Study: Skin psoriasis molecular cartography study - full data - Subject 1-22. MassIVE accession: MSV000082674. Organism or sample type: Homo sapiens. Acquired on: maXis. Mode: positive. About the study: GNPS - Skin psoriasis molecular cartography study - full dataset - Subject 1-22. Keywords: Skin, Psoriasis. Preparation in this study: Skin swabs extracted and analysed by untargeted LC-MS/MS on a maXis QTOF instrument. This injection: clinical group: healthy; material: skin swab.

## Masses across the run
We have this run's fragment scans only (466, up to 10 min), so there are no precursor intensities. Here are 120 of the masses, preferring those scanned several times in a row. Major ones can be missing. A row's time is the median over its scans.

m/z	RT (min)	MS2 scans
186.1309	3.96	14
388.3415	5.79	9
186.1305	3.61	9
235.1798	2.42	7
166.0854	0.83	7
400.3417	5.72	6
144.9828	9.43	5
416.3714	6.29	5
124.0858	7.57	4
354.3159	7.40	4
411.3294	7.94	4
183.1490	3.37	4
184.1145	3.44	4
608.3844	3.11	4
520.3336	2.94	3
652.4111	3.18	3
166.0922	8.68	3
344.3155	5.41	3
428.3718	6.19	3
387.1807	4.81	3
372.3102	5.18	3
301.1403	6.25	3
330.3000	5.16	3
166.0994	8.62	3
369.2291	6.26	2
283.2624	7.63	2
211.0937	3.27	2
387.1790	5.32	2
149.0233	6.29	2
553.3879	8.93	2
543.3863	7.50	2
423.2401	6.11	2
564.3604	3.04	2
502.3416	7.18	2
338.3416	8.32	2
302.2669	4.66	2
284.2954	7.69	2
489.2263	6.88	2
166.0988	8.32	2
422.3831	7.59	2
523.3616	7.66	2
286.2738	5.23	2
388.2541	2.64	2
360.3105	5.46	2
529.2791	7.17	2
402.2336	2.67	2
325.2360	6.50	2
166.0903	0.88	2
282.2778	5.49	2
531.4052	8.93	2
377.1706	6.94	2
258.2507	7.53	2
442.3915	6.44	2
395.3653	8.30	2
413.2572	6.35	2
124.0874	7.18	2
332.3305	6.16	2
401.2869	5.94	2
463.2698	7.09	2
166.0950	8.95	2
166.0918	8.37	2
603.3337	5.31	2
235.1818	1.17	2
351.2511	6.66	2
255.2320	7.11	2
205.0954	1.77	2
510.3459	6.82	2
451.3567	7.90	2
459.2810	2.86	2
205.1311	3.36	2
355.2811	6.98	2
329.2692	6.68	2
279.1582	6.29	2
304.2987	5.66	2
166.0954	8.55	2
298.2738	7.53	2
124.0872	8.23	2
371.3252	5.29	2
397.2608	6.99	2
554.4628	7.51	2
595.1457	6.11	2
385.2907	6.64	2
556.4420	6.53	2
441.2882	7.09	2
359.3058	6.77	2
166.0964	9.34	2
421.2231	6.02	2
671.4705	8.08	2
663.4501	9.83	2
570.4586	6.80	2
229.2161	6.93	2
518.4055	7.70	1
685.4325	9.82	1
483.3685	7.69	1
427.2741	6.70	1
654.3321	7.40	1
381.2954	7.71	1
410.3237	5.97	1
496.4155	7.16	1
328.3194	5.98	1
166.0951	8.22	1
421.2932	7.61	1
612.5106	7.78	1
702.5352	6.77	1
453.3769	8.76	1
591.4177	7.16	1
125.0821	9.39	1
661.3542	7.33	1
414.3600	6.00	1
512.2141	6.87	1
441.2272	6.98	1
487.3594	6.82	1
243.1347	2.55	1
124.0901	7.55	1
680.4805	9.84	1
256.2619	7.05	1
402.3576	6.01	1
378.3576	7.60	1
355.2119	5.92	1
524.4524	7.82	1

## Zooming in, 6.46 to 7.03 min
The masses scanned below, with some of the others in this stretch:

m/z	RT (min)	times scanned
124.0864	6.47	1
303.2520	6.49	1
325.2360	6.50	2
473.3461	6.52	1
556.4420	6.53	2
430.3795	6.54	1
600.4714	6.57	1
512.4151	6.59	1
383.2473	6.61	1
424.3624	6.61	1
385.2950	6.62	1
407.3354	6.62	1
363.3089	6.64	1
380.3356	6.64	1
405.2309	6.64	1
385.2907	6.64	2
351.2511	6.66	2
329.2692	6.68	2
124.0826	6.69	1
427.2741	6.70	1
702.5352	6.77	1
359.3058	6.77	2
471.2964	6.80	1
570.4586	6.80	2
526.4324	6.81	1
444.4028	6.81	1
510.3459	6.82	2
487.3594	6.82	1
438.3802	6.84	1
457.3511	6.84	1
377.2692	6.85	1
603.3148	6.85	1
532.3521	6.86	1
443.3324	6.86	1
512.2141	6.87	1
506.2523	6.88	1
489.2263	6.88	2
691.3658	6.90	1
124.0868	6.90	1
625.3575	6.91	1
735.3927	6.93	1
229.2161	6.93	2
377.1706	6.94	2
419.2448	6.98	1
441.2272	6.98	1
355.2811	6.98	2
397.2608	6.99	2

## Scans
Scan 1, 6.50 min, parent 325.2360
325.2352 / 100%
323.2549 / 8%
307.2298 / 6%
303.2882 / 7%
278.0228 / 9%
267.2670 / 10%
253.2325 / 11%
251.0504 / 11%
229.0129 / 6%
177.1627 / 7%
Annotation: Ion formula probably C17H34NaO4+. A better scan would help confirm this.

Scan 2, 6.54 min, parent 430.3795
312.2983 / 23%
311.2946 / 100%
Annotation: Ion formula probably C25H50NO4+. What was isolated is the M+2 isotope of that ion. (p = 0.59)

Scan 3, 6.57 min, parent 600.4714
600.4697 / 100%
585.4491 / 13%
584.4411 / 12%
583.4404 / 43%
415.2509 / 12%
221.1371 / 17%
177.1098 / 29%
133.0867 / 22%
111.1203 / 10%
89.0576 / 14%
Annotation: Tentatively Polidocanol, CCCCCCCCCCCCOCCOCCOCCOCCOCCOCCOCCOCCOCCO or a related isomer (C30H62O10, [M+NH4]+).

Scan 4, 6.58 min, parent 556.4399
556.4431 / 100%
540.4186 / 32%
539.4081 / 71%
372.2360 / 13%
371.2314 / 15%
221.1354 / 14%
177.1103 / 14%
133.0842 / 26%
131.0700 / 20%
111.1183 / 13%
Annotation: Ion formula probably C28H62NO9+. A better scan would help confirm this.

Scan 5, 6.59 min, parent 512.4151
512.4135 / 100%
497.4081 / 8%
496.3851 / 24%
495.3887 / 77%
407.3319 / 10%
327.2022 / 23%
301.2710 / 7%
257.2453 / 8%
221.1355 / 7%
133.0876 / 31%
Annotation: Ion formula probably C26H58NO8+. (p = 0.75).
Assigned peaks:
  257.2453 C16H33O2+
  327.2022 C14H31O8+ (loss of C12H27N)
  495.3887 C26H55O8+ (loss of NH3)
  496.3851 C25H54NO8+ (loss of CH4)
  512.4135 C26H58NO8+ (precursor)

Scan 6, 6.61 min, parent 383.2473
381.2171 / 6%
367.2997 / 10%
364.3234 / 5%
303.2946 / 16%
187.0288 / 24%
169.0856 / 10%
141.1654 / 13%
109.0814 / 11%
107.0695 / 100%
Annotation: Ion formula probably C18H39O6S+. A better scan would help confirm this. (p = 0.54).
Ranked candidates for C18H38O6S [M+H]+:
  28% 2-(2-tetradecoxyethoxy)ethyl hydrogen sulfate, CCCCCCCCCCCCCCOCCOCCOS(=O)(=O)O
  72% something else
Assigned peaks:
  107.0695 C4H11O3+
  169.0856 C9H13O3+

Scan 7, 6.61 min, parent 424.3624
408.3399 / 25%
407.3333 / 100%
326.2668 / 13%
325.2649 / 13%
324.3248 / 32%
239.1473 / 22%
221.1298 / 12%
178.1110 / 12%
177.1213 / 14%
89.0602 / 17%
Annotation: Ion formula probably C22H50NO6+. (p = 0.77).
Assigned peaks:
  239.1473 C10H23O6+ (loss of C12H27N)
  324.3248 C21H42NO+
  326.2668 C19H36NO3+
  407.3333 C22H47O6+ (loss of NH3)

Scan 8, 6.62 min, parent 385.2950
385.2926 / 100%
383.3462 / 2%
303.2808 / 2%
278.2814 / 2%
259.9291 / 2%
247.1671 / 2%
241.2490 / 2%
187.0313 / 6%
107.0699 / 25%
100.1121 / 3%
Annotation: Tentatively 3,6,9,12-Tetraoxatetracosan-1-ol, CCCCCCCCCCCCOCCOCCOCCOCCO or a related isomer (C20H42O5, [M+Na]+). Another ion of the same compound would help confirm this. (p = 0.60).
Assigned peaks:
  107.0699 C4H11O3+

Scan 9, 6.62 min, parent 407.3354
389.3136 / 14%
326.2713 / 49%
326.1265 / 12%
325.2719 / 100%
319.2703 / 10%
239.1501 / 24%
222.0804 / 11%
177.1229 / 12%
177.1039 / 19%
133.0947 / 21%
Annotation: The ion is C22H47O6+. A better scan would help confirm this. Some main peaks are unassigned, so the spectrum may be mixed.

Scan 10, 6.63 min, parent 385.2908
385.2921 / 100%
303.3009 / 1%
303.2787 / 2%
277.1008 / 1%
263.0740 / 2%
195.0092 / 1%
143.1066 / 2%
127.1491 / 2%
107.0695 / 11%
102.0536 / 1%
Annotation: The ion is C20H42NaO5+. Another ion of the same compound would help confirm this.

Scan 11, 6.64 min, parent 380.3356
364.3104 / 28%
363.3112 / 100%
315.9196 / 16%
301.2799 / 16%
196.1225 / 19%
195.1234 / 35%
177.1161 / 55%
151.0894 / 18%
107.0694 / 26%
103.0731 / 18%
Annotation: [M+NH4]+ of C20H42O5; probably 3,6,9,12-Tetraoxatetracosan-1-ol, CCCCCCCCCCCCOCCOCCOCCOCCO or a near isomer.

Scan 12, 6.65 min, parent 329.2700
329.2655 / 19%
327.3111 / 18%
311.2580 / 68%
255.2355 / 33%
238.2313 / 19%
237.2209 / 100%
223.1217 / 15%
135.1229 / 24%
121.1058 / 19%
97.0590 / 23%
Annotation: Tentatively the lipid MG 16:1 (C19H36O4, [M+H]+).

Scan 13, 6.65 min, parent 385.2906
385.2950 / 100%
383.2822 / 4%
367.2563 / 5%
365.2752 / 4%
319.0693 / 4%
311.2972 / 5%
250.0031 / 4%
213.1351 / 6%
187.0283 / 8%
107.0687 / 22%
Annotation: Appears at about the same time as scan 11, and together they fit one molecule, C20H42O5, as [M+NH4]+ there and [M+Na]+ here. That would make the ion C20H42NaO5+.

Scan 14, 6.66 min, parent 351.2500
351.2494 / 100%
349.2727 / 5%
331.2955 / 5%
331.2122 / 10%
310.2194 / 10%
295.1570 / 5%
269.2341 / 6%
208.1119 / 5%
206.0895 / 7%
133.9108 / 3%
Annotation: Appears at about the same time as scan 12, and together they fit one molecule, C19H36O4, as [M+H]+ there and [M+Na]+ here. So this ion is probably C19H36NaO4+.

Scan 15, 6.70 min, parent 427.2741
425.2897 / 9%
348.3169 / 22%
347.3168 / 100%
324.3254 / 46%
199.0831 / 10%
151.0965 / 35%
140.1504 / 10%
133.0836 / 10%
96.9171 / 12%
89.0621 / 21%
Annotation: Tentatively 2-[2-(2-tetradecoxyethoxy)ethoxy]ethyl hydrogen sulfate, CCCCCCCCCCCCCCOCCOCCOCCOS(=O)(=O)O or a related isomer (C20H42O7S, [M+H]+). (p = 0.69).
Assigned peaks:
  151.0965 C6H15O4+
  347.3168 C20H43O4+ (loss of SO3)

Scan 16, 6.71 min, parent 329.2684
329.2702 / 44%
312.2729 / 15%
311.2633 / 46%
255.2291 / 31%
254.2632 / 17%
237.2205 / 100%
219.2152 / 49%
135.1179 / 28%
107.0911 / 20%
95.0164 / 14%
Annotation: Likely the lipid MG 16:1 (C19H36O4, [M+H]+). Some main peaks are unassigned, so the spectrum may be mixed.

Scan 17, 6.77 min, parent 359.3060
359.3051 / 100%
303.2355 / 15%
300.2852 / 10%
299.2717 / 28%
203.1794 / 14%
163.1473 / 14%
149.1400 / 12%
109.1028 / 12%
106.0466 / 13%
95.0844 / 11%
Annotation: Ion formula probably C23H39N2O+.

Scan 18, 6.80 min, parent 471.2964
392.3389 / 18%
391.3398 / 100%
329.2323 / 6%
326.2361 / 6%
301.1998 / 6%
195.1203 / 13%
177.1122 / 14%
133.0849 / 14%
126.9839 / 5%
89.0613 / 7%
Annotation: Tentatively CCCCCCCCCCCCCCOCCOCCOCCOCCOS(=O)(=O)O or a related isomer (C22H46O8S, [M+H]+). (p = 0.70). Class: Organic sulfuric acids and derivatives.
Assigned peaks:
  126.9839 C5H3O2S+
  133.0849 C6H13O3+
  177.1122 C8H17O4+
  195.1203 C12H19S+
  391.3398 C22H47O5+ (loss of SO3)

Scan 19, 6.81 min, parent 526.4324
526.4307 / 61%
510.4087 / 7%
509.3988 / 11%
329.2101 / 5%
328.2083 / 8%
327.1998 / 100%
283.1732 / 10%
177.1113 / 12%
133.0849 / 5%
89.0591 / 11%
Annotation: Ion C27H60NO8+, likely [M+NH4]+ of C27H56O8; structure open. (p = 0.84). Class: Organooxygen compounds. A better scan would help confirm this.
Ranked candidates for C27H56O8 [M+NH4]+:
  18% CCCCCCCCCCCCCOCCOCCOCCOCCOCCOCCOCCO
  13% CC(C)CCCCCCCCCCOCCOCCOCCOCCOCCOCCOCCO
  69% something else
Assigned peaks:
  283.1732 C12H27O7+
  327.1998 C14H31O8+ (loss of C13H29N)
  526.4307 C27H60NO8+ (precursor)

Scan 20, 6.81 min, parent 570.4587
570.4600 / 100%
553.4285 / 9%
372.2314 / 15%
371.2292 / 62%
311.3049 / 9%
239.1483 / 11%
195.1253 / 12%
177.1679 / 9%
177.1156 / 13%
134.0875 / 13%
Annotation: The ion is C29H64NO9+. A better scan would help confirm this. (p = 0.93).
Assigned peaks:
  177.1156 C11H15NO+•
  195.1253 C11H17NO2+•
  239.1483 C10H23O6+
  371.2292 C16H35O9+ (loss of C13H29N)
  553.4285 C29H61O9+ (loss of NH3)
  570.4600 C29H64NO9+ (precursor)

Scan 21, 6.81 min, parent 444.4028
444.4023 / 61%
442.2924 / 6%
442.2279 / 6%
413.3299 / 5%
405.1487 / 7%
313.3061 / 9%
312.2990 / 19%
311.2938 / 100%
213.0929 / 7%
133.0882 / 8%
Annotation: Ion formula probably C26H54NO4+. A better scan would help confirm this. (p = 0.78).
Assigned peaks:
  311.2938 C20H39O2+ (loss of C6H15NO2)
  444.4023 C26H54NO4+ (precursor)

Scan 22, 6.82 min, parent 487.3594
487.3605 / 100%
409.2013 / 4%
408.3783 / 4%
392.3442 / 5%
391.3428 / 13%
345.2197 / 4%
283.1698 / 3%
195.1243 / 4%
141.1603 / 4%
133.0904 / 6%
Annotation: The ion is C25H52NaO7+. Another ion of the same compound would help confirm this.

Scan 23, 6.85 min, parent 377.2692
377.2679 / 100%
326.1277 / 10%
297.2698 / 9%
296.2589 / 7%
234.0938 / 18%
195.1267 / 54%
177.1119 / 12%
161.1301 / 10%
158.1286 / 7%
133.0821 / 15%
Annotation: Ion formula probably C21H38NaO4+. Another ion of the same compound would help confirm this.

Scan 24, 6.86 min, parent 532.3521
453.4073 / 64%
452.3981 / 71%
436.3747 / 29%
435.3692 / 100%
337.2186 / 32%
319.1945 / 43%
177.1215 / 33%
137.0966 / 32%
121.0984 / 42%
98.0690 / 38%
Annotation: Ion formula probably C24H54NO9S+. A better scan would help confirm this.

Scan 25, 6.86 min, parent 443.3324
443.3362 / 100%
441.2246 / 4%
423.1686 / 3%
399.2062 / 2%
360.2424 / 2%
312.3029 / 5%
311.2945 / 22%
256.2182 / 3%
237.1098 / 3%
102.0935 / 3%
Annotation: Ion formula probably C25H47O6+. A better scan would help confirm this. (p = 0.65).
Assigned peaks:
  311.2945 C20H39O2+ (loss of C5H8O4)
  443.3362 C25H47O6+ (precursor)

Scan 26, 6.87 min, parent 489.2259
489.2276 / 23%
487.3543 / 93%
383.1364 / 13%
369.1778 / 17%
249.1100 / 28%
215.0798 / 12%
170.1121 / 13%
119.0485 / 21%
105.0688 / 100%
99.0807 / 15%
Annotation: Ion formula probably C30H33O6+. Another ion of the same compound would help confirm this.

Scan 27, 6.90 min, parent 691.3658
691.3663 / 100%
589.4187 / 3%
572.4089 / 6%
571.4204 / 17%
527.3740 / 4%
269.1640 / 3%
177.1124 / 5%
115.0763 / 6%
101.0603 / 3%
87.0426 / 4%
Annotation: Fragments with one fitting formula: 115.0763 C6H11O2+, 101.0603 C5H9O2+.

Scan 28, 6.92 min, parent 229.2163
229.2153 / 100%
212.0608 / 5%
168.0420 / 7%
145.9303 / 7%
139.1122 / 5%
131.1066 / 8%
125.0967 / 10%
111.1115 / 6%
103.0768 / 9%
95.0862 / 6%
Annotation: Ion C14H29O2+, likely [M+H]+ of C14H28O2; structure open.

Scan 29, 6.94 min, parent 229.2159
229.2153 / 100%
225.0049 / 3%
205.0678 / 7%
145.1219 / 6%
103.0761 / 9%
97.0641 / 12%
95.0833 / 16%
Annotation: Ion C14H29O2+, likely [M+H]+ of C14H28O2; structure open. (p = 0.96). Class: Fatty Acyls.
Assigned peaks:
  97.0641 C6H9O+
  103.0761 C5H11O2+ (loss of C9H18)
  145.1219 C8H17O2+ (loss of C6H12)
  229.2153 C14H29O2+ (precursor)

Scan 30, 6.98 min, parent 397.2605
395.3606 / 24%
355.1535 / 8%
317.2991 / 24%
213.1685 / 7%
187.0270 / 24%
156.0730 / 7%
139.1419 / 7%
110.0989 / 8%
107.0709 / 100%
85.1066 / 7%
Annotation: Tentatively 2-(2-pentadecoxyethoxy)ethyl hydrogen sulfate, CCCCCCCCCCCCCCCOCCOCCOS(=O)(=O)O or a related isomer (C19H40O6S, [M+H]+). A better scan would help confirm this. (p = 0.56).
Assigned peaks:
  107.0709 C4H11O3+
  187.0270 C4H11O6S+
  213.1685 C13H25S+

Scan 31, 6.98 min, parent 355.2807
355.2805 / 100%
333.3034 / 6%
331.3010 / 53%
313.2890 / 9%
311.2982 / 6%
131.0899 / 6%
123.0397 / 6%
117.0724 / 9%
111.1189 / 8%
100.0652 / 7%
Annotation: Ion formula probably C19H40NaO4+. Another ion of the same compound would help confirm this.

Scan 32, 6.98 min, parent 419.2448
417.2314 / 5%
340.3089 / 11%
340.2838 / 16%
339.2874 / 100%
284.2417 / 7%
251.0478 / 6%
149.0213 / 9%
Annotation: Comes out with scan 30, and together they fit one molecule, C19H40O6S, as [M+H]+ there and [M+Na]+ here. That would make the ion C19H40NaO6S+.
Ranked candidates for C19H40O6S [M+Na]+:
  16% 2-(2-pentadecoxyethoxy)ethyl hydrogen sulfate, CCCCCCCCCCCCCCCOCCOCCOS(=O)(=O)O
  5% 1,3-bis(2-ethylhexoxy)propan-2-yl hydrogen sulfate, CCCCC(CC)COCC(COCC(CC)CCCC)OS(=O)(=O)O
  4% [(2R)-3-hexadecoxy-2-hydroxypropyl] hydrogen sulfate, CCCCCCCCCCCCCCCCOCC(O)COS(=O)(=O)O
  4% 1,3-bis(6-methylheptoxy)propan-2-yl hydrogen sulfate, CC(C)CCCCCOCC(COCCCCCC(C)C)OS(=O)(=O)O
  71% something else
Assigned peaks:
  339.2874 C19H40NaO3+ (loss of SO3)

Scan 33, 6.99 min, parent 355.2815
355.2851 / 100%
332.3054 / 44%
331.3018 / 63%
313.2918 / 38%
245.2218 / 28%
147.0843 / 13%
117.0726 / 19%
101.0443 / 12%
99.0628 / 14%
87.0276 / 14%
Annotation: Ion formula probably C21H39O4+. A better scan would help confirm this. Some main peaks are unassigned, so the spectrum may be mixed.

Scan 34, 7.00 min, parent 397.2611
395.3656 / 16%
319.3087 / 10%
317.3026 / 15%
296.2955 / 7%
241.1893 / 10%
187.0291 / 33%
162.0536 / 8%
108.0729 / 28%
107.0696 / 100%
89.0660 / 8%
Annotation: Ion C19H41O6S+, likely [M+H]+ of C19H40O6S; structure open. Another ion of the same compound would help confirm this. (p = 0.88).
Assigned peaks:
  107.0696 C4H11O3+
  317.3026 C19H41O3+ (loss of SO3)

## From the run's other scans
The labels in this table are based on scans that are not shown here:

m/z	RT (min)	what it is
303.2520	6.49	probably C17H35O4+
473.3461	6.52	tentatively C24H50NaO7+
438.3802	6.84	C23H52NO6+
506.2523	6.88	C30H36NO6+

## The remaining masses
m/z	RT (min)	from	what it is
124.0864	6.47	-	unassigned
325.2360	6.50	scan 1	tentatively C17H34NaO4+
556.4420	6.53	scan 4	tentatively C28H62NO9+
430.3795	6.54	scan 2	perhaps an isotope peak of C25H50NO4+
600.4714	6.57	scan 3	tentatively Polidocanol or an isomer, C30H62O10 [M+NH4]+, usually a lab contaminant
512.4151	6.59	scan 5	tentatively C26H58NO8+
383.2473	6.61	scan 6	tentatively C18H39O6S+
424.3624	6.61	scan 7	tentatively C22H50NO6+
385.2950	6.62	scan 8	tentatively 3,6,9,12-Tetraoxatetracosan-1-ol or an isomer, C20H42O5 [M+Na]+, usually a lab contaminant
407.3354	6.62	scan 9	probably C22H47O6+ (the spectrum may be mixed)
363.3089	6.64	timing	probably [M+H]+ of the molecule that gives 380.3356 (likely 3,6,9,12-Tetraoxatetracosan-1-ol or an isomer), usually a lab contaminant
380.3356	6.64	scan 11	likely 3,6,9,12-Tetraoxatetracosan-1-ol or an isomer, C20H42O5 [M+NH4]+, usually a lab contaminant
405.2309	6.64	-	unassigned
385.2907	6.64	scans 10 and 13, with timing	probably [M+Na]+ of the molecule that gives 380.3356 (likely 3,6,9,12-Tetraoxatetracosan-1-ol or an isomer), usually a lab contaminant
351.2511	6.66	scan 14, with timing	probably [M+Na]+ of the molecule that gives 329.2692 (likely MG 16:1)
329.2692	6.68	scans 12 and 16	likely MG 16:1, C19H36O4 [M+H]+ (the spectrum may be mixed)
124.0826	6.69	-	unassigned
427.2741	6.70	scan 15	tentatively 2-[2-(2-tetradecoxyethoxy)ethoxy]ethyl hydrogen sulfate or an isomer, C20H42O7S [M+H]+, usually a lab contaminant
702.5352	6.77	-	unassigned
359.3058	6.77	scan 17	tentatively C23H39N2O+
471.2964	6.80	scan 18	tentatively CCCCCCCCCCCCCCOCCOCCOCCOCCOS(=O)(=O)O or an isomer, C22H46O8S [M+H]+, usually a lab contaminant
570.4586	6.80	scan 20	probably C29H64NO9+
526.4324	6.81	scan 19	probably C27H56O8 [M+NH4]+
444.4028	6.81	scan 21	tentatively C26H54NO4+
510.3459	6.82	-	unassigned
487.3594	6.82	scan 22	probably C25H52NaO7+
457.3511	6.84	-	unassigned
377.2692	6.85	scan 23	tentatively C21H38NaO4+
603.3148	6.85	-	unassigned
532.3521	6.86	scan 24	tentatively C24H54NO9S+
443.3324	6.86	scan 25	tentatively C25H47O6+
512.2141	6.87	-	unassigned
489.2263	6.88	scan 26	tentatively C30H33O6+
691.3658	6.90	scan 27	unassigned
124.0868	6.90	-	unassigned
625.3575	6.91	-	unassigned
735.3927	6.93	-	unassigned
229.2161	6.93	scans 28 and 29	probably C14H28O2 [M+H]+
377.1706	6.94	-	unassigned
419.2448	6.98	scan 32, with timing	probably [M+Na]+ of the molecule that gives 397.2608 (C19H40O6S), usually a lab contaminant
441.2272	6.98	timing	probably [M+2Na-H]+ of the molecule that gives 397.2608 (C19H40O6S), usually a lab contaminant
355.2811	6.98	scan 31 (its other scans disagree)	tentatively C19H40NaO4+
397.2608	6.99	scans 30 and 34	tentatively 2-(2-pentadecoxyethoxy)ethyl hydrogen sulfate or an isomer, C19H40O6S [M+H]+, usually a lab contaminant

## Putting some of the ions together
- At 6.64 min, 3 masses probably come from one molecule, likely 3,6,9,12-Tetraoxatetracosan-1-ol or an isomer (C20H42O5), usually a lab contaminant: 380.3356 [M+NH4]+, 363.3089 [M+H]+ and 385.2907 [M+Na]+.
- At 6.68 min, 2 masses probably come from one molecule, likely MG 16:1 (C19H36O4): 329.2692 [M+H]+ and 351.2511 [M+Na]+.
- At 6.99 min, 3 masses probably come from one molecule, tentatively 2-(2-pentadecoxyethoxy)ethyl hydrogen sulfate or an isomer (C19H40O6S), usually a lab contaminant: 397.2608 [M+H]+, 419.2448 [M+Na]+ and 441.2272 [M+2Na-H]+.